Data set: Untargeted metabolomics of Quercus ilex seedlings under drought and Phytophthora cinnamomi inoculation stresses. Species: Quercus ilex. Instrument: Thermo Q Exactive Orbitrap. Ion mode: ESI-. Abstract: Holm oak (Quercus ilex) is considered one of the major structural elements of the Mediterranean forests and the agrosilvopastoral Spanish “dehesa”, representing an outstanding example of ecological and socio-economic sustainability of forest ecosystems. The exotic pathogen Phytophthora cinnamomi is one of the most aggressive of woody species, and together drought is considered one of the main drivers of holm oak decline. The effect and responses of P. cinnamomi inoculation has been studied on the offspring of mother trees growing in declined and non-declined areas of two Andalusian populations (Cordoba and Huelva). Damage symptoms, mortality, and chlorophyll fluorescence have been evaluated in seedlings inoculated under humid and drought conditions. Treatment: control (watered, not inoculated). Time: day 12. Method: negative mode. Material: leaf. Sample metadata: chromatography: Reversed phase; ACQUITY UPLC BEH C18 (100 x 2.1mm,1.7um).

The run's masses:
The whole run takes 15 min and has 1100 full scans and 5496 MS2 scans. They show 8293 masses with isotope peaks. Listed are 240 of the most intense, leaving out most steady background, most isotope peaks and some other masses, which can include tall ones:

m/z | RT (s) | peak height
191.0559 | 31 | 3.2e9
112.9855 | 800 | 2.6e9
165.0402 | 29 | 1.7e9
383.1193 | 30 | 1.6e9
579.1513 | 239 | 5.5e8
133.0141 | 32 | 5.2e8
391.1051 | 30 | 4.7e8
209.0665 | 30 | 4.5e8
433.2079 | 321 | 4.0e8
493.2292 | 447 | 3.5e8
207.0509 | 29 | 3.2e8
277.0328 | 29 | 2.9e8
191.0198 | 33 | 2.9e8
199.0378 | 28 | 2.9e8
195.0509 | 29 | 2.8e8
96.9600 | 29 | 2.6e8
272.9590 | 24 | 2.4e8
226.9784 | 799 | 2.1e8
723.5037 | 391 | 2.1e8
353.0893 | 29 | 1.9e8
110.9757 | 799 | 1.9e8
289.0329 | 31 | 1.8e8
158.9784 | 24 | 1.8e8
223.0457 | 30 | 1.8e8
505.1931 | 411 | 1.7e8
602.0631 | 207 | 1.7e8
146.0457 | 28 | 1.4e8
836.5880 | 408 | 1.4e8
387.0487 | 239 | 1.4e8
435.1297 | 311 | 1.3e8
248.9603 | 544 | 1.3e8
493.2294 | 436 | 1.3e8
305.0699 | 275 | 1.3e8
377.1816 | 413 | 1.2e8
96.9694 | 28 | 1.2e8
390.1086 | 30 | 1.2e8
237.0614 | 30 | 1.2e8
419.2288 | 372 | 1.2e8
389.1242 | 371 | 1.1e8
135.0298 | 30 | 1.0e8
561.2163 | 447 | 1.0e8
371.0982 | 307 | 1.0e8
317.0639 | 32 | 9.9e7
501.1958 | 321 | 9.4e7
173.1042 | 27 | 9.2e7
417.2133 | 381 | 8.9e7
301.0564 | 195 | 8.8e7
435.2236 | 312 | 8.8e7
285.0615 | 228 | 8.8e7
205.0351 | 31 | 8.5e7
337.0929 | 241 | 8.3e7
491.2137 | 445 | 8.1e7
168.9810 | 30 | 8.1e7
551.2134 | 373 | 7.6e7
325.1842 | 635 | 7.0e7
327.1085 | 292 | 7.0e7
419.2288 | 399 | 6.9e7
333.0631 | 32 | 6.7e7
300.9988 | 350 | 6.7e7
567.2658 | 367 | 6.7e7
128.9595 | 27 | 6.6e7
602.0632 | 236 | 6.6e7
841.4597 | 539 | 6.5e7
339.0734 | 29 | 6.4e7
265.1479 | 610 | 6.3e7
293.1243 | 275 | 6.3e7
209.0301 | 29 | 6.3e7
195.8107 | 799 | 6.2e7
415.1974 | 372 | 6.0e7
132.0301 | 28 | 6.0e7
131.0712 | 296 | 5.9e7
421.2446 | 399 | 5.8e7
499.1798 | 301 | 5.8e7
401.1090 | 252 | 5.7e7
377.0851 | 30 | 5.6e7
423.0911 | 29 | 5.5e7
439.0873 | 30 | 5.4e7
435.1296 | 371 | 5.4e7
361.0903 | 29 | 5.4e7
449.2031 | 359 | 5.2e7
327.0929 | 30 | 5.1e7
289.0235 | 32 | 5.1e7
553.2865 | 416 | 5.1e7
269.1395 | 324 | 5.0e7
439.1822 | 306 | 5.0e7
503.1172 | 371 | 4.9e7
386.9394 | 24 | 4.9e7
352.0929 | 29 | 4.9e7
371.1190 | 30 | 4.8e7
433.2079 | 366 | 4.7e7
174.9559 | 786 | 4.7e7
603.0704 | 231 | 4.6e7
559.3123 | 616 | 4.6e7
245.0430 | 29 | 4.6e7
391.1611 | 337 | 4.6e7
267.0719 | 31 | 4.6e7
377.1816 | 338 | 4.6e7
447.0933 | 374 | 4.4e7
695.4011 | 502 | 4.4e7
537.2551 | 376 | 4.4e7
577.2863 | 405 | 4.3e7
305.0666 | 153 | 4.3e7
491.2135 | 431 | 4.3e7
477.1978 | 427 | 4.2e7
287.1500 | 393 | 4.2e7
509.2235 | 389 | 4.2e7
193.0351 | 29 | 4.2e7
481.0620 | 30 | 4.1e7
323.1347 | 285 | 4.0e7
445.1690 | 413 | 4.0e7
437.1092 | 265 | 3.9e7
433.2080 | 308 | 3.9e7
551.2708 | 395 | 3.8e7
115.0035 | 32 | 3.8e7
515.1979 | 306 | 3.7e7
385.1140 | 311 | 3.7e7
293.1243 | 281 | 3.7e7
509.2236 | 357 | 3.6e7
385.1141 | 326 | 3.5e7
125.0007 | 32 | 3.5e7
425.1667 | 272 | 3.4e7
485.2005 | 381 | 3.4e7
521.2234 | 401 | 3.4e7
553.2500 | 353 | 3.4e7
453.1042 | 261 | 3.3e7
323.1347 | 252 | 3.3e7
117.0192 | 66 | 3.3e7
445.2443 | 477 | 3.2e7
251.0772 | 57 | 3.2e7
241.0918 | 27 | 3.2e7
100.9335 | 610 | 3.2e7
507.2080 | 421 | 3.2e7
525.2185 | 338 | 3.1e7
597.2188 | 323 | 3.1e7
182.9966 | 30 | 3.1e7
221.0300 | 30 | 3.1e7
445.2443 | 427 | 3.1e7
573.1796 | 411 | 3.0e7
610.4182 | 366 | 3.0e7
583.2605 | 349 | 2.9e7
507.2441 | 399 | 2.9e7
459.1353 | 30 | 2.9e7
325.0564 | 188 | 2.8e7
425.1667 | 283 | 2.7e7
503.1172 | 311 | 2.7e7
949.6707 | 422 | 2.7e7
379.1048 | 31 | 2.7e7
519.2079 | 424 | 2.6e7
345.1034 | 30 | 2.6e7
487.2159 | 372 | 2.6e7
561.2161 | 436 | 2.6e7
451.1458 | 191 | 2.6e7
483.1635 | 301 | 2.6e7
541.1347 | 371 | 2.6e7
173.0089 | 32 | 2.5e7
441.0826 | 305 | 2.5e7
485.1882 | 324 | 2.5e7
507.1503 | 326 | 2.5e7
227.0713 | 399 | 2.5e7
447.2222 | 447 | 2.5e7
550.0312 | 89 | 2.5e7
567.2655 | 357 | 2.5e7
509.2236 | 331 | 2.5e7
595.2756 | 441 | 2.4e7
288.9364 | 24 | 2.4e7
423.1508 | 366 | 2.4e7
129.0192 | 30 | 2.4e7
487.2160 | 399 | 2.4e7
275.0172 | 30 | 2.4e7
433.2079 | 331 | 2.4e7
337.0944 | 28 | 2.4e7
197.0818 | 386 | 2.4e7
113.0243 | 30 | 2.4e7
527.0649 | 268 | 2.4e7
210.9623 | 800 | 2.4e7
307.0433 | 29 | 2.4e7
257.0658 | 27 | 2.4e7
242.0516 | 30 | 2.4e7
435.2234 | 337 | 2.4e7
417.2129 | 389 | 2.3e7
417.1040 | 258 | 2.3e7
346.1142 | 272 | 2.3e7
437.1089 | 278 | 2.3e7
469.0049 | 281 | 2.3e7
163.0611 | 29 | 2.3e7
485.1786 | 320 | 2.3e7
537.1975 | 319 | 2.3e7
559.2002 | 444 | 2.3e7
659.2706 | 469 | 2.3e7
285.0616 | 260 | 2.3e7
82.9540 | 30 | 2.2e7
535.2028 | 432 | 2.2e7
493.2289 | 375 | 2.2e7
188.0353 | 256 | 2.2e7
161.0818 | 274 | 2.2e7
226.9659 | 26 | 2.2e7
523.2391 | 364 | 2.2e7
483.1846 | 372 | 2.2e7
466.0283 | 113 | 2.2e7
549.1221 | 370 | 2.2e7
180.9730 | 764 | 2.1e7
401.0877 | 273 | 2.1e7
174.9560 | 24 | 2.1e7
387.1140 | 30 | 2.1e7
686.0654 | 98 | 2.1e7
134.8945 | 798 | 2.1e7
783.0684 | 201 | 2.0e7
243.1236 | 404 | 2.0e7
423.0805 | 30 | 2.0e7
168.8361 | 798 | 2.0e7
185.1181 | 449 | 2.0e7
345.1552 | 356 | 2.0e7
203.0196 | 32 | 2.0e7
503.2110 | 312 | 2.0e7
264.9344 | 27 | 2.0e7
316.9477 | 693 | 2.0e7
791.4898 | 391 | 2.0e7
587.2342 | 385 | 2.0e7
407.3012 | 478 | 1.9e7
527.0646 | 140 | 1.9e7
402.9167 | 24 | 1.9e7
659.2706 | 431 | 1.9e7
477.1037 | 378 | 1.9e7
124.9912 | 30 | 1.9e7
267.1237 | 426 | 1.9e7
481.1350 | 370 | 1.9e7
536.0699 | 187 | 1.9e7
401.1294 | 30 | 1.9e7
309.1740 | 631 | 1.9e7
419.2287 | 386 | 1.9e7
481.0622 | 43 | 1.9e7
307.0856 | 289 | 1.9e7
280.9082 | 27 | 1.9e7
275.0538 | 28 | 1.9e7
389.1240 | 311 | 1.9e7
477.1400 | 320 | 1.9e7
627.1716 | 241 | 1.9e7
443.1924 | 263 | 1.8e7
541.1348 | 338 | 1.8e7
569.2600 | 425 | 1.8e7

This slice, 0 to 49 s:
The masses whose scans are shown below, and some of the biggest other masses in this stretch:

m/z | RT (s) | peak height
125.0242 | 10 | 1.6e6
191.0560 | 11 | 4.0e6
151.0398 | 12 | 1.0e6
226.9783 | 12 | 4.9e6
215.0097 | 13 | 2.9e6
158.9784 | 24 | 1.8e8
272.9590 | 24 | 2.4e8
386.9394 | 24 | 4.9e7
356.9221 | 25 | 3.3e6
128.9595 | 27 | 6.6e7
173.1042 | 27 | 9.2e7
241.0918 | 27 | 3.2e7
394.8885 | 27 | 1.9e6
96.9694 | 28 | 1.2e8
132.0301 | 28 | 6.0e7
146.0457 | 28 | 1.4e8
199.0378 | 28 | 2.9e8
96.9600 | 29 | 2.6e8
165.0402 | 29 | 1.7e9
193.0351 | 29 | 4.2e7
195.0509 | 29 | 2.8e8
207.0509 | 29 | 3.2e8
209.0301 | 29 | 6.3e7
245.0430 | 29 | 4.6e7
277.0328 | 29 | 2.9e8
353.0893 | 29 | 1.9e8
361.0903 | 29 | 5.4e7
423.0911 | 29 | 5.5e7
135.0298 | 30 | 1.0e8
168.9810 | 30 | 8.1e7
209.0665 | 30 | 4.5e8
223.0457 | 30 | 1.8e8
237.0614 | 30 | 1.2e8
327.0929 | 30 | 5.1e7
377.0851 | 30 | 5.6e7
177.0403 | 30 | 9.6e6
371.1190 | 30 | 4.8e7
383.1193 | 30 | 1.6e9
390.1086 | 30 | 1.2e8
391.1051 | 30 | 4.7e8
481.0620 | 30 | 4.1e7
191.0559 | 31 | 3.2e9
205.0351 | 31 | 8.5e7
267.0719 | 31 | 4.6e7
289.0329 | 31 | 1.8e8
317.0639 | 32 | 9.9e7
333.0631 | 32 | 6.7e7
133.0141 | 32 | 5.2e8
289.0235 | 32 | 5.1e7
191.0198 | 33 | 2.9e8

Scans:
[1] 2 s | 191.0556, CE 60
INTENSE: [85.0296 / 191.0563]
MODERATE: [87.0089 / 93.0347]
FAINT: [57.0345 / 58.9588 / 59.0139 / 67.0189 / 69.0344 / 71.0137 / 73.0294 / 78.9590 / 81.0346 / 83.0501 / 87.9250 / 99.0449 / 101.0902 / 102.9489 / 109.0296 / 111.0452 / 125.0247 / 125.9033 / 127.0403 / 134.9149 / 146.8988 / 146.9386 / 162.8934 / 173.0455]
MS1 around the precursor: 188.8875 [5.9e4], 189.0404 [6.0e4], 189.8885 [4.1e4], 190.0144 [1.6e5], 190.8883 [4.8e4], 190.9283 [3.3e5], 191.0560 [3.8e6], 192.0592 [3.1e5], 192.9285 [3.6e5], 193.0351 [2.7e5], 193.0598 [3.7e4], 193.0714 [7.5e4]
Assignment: [M-H]- of Quinic acid (C7H12O6); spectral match. O=C(O)C1(O)CC(O)C(O)C(O)C1 No standard was run, so an isomer is possible. Class: Organooxygen compounds.
Peak formulas, by exact mass:
191.0563 = precursor
173.0455 = C7H9O5-
127.0403 = C6H7O3-
111.0452 = C6H7O2-
109.0296 = C6H5O2-
99.0449 = C5H7O2-
93.0347 = C6H5O-
87.0089 = C3H3O3-
85.0296 = C4H5O2-
83.0501 = C5H7O-
81.0346 = C5H5O-
73.0294 = C3H5O2-
71.0137 = C3H3O2-
69.0344 = C4H5O-
67.0189 = C4H3O-
59.0139 = C2H3O2- acetate or sugar cross-ring ion
57.0345 = C3H5O-

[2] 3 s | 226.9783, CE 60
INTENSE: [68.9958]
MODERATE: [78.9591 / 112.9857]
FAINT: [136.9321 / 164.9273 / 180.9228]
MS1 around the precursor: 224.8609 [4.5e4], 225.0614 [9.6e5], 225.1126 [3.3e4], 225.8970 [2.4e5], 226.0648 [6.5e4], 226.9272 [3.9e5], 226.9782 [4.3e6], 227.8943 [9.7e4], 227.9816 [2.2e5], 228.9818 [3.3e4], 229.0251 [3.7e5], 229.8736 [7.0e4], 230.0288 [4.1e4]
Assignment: Ion formula C4HF6O4-; adduct and structure open. (p = 0.98). Likely class: Carboxylic acids and derivatives.
Peak formulas, by exact mass:
112.9857 = C2F3O2-
68.9958 = CF3-

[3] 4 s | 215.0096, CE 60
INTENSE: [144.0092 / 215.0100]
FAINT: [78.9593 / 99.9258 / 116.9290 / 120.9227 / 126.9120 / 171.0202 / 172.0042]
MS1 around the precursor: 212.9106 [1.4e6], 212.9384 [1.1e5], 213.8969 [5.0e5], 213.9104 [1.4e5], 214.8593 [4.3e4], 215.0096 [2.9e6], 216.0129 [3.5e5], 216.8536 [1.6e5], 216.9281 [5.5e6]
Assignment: Likely formula C10H4N2O4 ([M-H]-, ion C10H3N2O4-). (p = 0.99).
Structure candidates for C10H4N2O4 [M-H]-, most likely first:
49% pyrrolo[3,4-f]isoindole-1,3,5,7-tetrone, O=c1[nH]c(=O)c2cc3c(=O)[nH]c(=O)c3cc12
11% pyrrolo[3,4-e]isoindole-1,3,6,8-tetrone, O=c1[nH]c(=O)c2c1ccc1c(=O)[nH]c(=O)c12
4% 3,5-diiminofuro[3,4-f][2]benzofuran-1,7-dione, N=c1oc(=O)c2cc3c(=O)oc(=N)c3cc12
36% something else

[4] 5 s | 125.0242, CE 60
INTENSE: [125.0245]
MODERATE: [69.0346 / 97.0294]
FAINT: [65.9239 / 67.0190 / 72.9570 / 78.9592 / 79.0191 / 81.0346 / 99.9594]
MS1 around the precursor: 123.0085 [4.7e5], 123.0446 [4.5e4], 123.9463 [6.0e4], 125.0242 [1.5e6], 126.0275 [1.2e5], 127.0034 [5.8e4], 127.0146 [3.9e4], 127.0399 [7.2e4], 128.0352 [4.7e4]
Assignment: Ion formula C6H5O3-; adduct and structure open. (p = 1.00). Likely class: Phenols.
Peak formulas, by exact mass:
125.0245 = precursor
97.0294 = C5H5O2-
81.0346 = C5H5O-
79.0191 = C5H3O-
69.0346 = C4H5O-
67.0190 = C4H3O-

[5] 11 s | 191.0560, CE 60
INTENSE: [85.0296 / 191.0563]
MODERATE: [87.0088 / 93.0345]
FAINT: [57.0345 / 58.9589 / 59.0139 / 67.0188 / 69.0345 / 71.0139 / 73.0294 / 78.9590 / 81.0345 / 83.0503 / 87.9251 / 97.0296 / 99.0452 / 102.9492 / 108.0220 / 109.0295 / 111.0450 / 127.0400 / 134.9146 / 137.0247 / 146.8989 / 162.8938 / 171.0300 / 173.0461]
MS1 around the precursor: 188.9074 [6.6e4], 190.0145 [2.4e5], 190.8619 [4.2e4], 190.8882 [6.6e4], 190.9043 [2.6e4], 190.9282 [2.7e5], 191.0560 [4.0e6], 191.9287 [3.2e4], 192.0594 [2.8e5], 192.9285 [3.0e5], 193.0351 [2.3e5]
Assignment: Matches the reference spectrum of Quinic acid. Formula C7H12O6, ion [M-H]-, structure O=C(O)C1(O)CC(O)C(O)C(O)C1. (Organic oxygen compounds / Organooxygen compounds).
Peak formulas, by exact mass:
191.0563 = precursor
173.0461 = C7H9O5-
137.0247 = C7H5O3-
127.0400 = C6H7O3-
111.0450 = C6H7O2-
109.0295 = C6H5O2-
99.0452 = C5H7O2-
97.0296 = C5H5O2-
93.0345 = C6H5O-
87.0088 = C3H3O3-
85.0296 = C4H5O2-
83.0503 = C5H7O-
81.0345 = C5H5O-
73.0294 = C3H5O2-
71.0139 = C3H3O2-
69.0345 = C4H5O-
67.0188 = C4H3O-
59.0139 = C2H3O2- acetate or sugar cross-ring ion
57.0345 = C3H5O-

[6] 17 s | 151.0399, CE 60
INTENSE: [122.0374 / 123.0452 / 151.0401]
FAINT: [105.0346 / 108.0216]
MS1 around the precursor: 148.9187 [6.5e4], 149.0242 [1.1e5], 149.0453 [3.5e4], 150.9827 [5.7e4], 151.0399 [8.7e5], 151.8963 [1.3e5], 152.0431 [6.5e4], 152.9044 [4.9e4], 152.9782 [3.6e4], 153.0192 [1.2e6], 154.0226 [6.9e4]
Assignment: Ion formula C8H7O3-; adduct and structure open. (p = 1.00).
Peak formulas, by exact mass:
151.0401 = precursor
123.0452 = C7H7O2-
122.0374 = C7H6O2-•
105.0346 = C7H5O-

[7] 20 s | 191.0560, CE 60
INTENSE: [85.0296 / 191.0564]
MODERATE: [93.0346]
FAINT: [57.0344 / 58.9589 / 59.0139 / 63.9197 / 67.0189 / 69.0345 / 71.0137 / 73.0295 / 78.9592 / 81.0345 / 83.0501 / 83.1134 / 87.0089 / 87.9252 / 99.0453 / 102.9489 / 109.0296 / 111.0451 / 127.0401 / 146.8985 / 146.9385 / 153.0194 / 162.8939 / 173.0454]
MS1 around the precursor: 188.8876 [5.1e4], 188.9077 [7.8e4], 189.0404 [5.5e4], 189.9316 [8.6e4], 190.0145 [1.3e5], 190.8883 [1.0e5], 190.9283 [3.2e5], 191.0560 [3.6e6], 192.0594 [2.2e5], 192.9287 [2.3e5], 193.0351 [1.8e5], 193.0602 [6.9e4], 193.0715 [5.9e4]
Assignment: C7H12O6, seen as [M-H]-. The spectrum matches Quinic acid, O=C(O)C1(O)CC(O)C(O)C(O)C1 (MSI level 2). Belongs to Organic oxygen compounds > Organooxygen compounds.
Peak formulas, by exact mass:
191.0564 = precursor
173.0454 = C7H9O5-
127.0401 = C6H7O3-
111.0451 = C6H7O2-
109.0296 = C6H5O2-
99.0453 = C5H7O2-
93.0346 = C6H5O-
87.0089 = C3H3O3-
85.0296 = C4H5O2-
83.0501 = C5H7O-
81.0345 = C5H5O-
73.0295 = C3H5O2-
71.0137 = C3H3O2-
69.0345 = C4H5O-
67.0189 = C4H3O-
59.0139 = C2H3O2- acetate or sugar cross-ring ion
57.0344 = C3H5O-

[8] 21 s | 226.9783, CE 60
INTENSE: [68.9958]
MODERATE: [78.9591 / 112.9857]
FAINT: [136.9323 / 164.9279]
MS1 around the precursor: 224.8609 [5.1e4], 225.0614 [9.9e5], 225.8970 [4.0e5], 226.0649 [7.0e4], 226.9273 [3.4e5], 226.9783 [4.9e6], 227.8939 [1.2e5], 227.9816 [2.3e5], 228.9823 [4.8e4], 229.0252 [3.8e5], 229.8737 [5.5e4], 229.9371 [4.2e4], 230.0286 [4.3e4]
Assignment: Ion formula C4HF6O4-; adduct and structure open. (p = 0.98). Likely class: Carboxylic acids and derivatives.
Peak formulas, by exact mass:
112.9857 = C2F3O2-
68.9958 = CF3-

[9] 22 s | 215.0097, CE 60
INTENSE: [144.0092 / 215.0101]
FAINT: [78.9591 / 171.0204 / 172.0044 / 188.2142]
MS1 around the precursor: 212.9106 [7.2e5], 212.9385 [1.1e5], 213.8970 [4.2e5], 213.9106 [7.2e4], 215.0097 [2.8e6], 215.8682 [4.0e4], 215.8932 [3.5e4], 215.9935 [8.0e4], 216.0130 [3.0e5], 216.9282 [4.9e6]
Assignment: Likely formula C10H4N2O4 ([M-H]-, ion C10H3N2O4-). (p = 0.99).
Structure candidates for C10H4N2O4 [M-H]-, most likely first:
49% pyrrolo[3,4-f]isoindole-1,3,5,7-tetrone, O=c1[nH]c(=O)c2cc3c(=O)[nH]c(=O)c3cc12
11% pyrrolo[3,4-e]isoindole-1,3,6,8-tetrone, O=c1[nH]c(=O)c2c1ccc1c(=O)[nH]c(=O)c12
4% 3,5-diiminofuro[3,4-f][2]benzofuran-1,7-dione, N=c1oc(=O)c2cc3c(=O)oc(=N)c3cc12
36% something else

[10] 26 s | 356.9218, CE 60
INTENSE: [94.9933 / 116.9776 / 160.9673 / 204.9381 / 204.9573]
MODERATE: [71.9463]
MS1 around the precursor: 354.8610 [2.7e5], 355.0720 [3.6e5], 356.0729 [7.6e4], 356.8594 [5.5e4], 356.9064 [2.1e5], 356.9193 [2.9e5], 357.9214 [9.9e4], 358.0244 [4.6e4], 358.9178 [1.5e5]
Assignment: Reads as inorganic or metal-containing ion. (p = 0.65)

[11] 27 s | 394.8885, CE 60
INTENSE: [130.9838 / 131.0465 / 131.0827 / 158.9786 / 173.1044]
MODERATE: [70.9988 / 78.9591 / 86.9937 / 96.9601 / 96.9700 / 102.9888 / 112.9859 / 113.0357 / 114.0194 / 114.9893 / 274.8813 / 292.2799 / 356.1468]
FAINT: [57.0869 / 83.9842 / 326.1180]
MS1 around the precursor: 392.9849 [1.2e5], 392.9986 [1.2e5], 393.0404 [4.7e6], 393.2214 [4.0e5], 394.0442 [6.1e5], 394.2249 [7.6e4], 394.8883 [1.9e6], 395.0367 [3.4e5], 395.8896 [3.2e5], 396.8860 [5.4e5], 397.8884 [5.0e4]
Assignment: Reads as inorganic or metal-containing ion. A better scan would help confirm this. (p = 0.78)

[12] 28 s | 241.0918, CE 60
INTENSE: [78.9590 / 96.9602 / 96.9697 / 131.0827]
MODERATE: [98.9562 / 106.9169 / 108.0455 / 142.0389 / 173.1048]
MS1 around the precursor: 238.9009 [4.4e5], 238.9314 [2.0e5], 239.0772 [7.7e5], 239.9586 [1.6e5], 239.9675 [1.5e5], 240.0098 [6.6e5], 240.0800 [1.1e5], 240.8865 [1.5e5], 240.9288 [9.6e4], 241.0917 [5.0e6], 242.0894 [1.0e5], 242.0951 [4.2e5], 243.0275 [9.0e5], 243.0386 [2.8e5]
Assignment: Ion formula C7H14N4NaO4-; adduct and structure open. This ion alone may not settle the call. Much of the strong signal is not assigned to this ion.

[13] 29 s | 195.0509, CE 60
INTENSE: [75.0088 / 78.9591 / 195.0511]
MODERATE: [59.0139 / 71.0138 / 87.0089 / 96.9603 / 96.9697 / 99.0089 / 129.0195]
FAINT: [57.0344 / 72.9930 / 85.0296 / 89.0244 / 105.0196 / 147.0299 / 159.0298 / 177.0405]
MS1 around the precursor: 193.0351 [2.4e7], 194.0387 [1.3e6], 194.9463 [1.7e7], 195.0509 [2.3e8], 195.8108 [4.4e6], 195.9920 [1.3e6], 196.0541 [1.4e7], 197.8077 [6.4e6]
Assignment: [M-H]- of C6H12O7; probably Gluconic acid, O=C(O)C(O)C(O)C(O)C(O)CO or a near isomer. (p = 0.88). Likely class: Organooxygen compounds.
Peak formulas, by exact mass:
195.0511 = precursor
159.0298 = C6H7O5-
129.0195 = C5H5O4-
105.0196 = C3H5O4-
99.0089 = C4H3O3-
89.0244 = C3H5O3-
87.0089 = C3H3O3-
85.0296 = C4H5O2-
75.0088 = C2H3O3-
72.9930 = C2HO3-
71.0138 = C3H3O2-
59.0139 = C2H3O2-
57.0344 = C3H5O-

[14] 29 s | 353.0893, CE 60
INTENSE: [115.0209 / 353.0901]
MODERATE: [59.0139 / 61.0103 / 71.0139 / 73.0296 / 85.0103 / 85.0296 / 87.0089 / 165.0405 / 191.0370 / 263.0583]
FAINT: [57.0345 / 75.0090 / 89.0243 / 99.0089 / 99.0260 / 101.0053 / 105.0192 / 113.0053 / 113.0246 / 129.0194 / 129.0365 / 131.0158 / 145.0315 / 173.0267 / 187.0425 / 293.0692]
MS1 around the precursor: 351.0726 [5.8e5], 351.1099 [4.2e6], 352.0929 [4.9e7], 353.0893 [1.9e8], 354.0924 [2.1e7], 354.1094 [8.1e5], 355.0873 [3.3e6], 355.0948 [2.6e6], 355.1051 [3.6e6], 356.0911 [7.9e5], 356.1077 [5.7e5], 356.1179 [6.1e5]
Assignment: Losses from the precursor: C2H4O2 to 293.0692, C6H10O5 to 191.0370, C6H12O6 to 173.0267. By mass alone: 129.0194 C5H5O4-, 113.0246 C5H5O3-, 105.0192 C3H5O4-, 99.0089 C4H3O3-, 89.0243 C3H5O3-, 87.0089 C3H3O3-, 85.0296 C4H5O2-, 75.0090 C2H3O3-, 73.0296 C3H5O2-, 71.0139 C3H3O2-, 59.0139 C2H3O2-, 57.0345 C3H5O-. Often a marker: 113.0246 (hexuronic acid or hexose fragment); isomers are possible.

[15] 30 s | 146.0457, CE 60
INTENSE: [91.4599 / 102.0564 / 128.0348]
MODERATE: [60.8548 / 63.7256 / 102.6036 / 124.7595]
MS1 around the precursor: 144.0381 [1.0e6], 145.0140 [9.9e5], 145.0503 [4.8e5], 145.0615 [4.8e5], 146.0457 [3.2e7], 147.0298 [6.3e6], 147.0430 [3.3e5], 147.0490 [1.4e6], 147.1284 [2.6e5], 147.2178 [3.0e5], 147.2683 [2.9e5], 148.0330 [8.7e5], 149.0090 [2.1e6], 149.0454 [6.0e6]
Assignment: C5H9NO4, seen as [M-H]-; assigned to glutamic acid, NC(CCC(=O)O)C(=O)O. Much of the strong signal is not assigned to this ion.

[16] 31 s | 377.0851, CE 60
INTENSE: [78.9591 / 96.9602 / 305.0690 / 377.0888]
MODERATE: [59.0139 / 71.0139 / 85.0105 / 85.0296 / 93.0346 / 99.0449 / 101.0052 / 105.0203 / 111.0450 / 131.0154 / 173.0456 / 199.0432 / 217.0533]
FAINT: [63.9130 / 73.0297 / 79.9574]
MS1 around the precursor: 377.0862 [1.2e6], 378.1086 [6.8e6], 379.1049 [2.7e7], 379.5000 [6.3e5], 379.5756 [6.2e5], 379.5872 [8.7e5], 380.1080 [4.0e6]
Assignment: By mass alone: 173.0456 C7H9O5-, 111.0450 C6H7O2-, 99.0449 C5H7O2-, 93.0346 C6H5O-, 85.0296 C4H5O2-, 73.0297 C3H5O2-, 71.0139 C3H3O2-, 59.0139 C2H3O2-. Often a marker: 93.0346 (phenolate); isomers are possible.

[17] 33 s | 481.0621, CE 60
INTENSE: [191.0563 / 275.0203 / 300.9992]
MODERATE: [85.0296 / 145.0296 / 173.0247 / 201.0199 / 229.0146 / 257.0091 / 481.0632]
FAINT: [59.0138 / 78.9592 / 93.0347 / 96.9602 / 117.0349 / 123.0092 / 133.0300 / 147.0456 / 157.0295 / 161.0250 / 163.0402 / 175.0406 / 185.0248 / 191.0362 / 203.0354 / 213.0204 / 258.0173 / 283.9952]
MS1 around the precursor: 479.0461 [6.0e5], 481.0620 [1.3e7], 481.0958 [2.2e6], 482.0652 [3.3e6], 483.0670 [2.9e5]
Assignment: Likely formula C20H18O14 ([M-H]-, ion C20H17O14-). (p = 0.97). Likely class: Tannins.
Peak formulas, by exact mass:
481.0632 = precursor
275.0203 = C13H7O7-
203.0354 = C11H7O4-
175.0406 = C10H7O3-
163.0402 = C9H7O3-
147.0456 = C9H7O2-
145.0296 = C9H5O2-
133.0300 = C8H5O2-
117.0349 = C8H5O-
93.0347 = C6H5O-
85.0296 = C4H5O2-
59.0138 = C2H3O2-

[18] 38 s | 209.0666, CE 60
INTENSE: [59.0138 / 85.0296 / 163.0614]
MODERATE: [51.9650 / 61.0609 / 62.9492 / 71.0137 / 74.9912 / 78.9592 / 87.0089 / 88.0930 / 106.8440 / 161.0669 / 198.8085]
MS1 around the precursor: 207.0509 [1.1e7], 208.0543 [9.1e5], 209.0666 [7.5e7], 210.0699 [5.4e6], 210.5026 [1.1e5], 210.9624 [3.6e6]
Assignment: Ion formula C7H13O7-; adduct and structure open. (p = 0.98).
Peak formulas, by exact mass:
163.0614 = C6H11O5-
87.0089 = C3H3O3-
85.0296 = C4H5O2-
71.0137 = C3H3O2-
59.0138 = C2H3O2-

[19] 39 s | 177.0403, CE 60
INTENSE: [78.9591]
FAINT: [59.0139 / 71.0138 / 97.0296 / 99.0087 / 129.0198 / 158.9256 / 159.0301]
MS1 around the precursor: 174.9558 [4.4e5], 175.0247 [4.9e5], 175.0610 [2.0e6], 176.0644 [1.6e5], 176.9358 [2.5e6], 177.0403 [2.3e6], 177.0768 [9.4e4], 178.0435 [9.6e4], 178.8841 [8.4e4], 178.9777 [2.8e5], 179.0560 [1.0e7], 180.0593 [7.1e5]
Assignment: Comes out with scan 13, and the two masses fit one molecule, C6H12O7, as [M-H]- there and [M-H-H2O]- here. The ion is then C6H9O6-.

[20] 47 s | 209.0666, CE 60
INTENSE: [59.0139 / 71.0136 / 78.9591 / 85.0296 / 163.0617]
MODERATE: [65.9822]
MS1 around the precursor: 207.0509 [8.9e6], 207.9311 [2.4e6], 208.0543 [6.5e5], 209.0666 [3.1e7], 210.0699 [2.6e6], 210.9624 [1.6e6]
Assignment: Ion formula C7H13O7-; adduct and structure open. (p = 1.00). Likely class: Organooxygen compounds.
Peak formulas, by exact mass:
163.0617 = C6H11O5-
85.0296 = C4H5O2-
71.0136 = C3H3O2-
59.0139 = C2H3O2-

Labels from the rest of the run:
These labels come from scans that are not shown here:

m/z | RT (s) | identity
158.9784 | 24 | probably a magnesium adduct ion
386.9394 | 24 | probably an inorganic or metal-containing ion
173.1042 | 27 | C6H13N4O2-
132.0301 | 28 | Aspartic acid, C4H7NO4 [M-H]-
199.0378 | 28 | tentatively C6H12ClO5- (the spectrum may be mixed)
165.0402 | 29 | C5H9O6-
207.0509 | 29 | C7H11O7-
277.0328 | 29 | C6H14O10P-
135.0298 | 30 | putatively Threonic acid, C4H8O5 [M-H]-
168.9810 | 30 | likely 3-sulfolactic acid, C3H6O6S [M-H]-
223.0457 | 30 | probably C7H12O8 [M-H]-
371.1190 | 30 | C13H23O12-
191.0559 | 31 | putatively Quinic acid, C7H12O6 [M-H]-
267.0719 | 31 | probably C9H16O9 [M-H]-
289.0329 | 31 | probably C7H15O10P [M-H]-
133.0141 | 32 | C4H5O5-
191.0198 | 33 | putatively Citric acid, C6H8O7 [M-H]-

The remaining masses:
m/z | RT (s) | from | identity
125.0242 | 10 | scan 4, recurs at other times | C6H5O3- (perhaps background, or a peak's tail)
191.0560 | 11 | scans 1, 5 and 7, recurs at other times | putatively Quinic acid, C7H12O6 [M-H]- (perhaps background, or a peak's tail)
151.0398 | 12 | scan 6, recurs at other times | C8H7O3- (perhaps background, or a peak's tail)
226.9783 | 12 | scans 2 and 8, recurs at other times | C4HF6O4- (perhaps background, or a peak's tail)
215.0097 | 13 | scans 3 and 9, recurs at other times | probably C10H4N2O4 [M-H]- (perhaps background, or a peak's tail)
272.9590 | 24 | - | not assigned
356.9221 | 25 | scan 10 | probably an inorganic or metal-containing ion
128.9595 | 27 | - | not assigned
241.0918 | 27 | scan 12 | probably C7H14N4NaO4- (the spectrum may be mixed)
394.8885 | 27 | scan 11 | probably an inorganic or metal-containing ion
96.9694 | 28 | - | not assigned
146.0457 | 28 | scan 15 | likely glutamic acid, C5H9NO4 [M-H]- (the spectrum may be mixed)
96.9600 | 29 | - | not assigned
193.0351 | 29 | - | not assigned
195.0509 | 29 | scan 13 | likely Gluconic acid or an isomer, C6H12O7 [M-H]-
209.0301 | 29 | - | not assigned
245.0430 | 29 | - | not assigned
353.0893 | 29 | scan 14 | not assigned
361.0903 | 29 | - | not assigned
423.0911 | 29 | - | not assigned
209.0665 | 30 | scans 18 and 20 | C7H13O7-
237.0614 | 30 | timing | probably [M+HCOO]- of the molecule that gives 191.0559 (putatively Quinic acid)
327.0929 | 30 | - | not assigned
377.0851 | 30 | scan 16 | not assigned
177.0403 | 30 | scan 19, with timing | probably [M-H-H2O]- of the molecule that gives 195.0509 (likely Gluconic acid or an isomer)
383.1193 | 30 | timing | probably [2M-H]- of the molecule that gives 191.0559 (putatively Quinic acid)
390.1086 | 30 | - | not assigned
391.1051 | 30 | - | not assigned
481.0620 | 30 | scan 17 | probably C20H18O14 [M-H]-
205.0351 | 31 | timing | probably [M-H-H2O]- of the molecule that gives 223.0457 (C7H12O8)
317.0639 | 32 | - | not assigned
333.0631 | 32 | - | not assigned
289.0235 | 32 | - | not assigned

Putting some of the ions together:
- At 29 s, 2 masses probably come from one molecule, likely Gluconic acid or an isomer (C6H12O7): 195.0509 [M-H]- and 177.0403 [M-H-H2O]-.
- At 30 s, 2 masses probably come from one molecule, C7H12O8: 223.0457 [M-H]- and 205.0351 [M-H-H2O]-.
- At 31 s, 3 masses probably come from one molecule, putatively Quinic acid (C7H12O6): 191.0559 [M-H]-, 237.0614 [M+HCOO]- and 383.1193 [2M-H]-.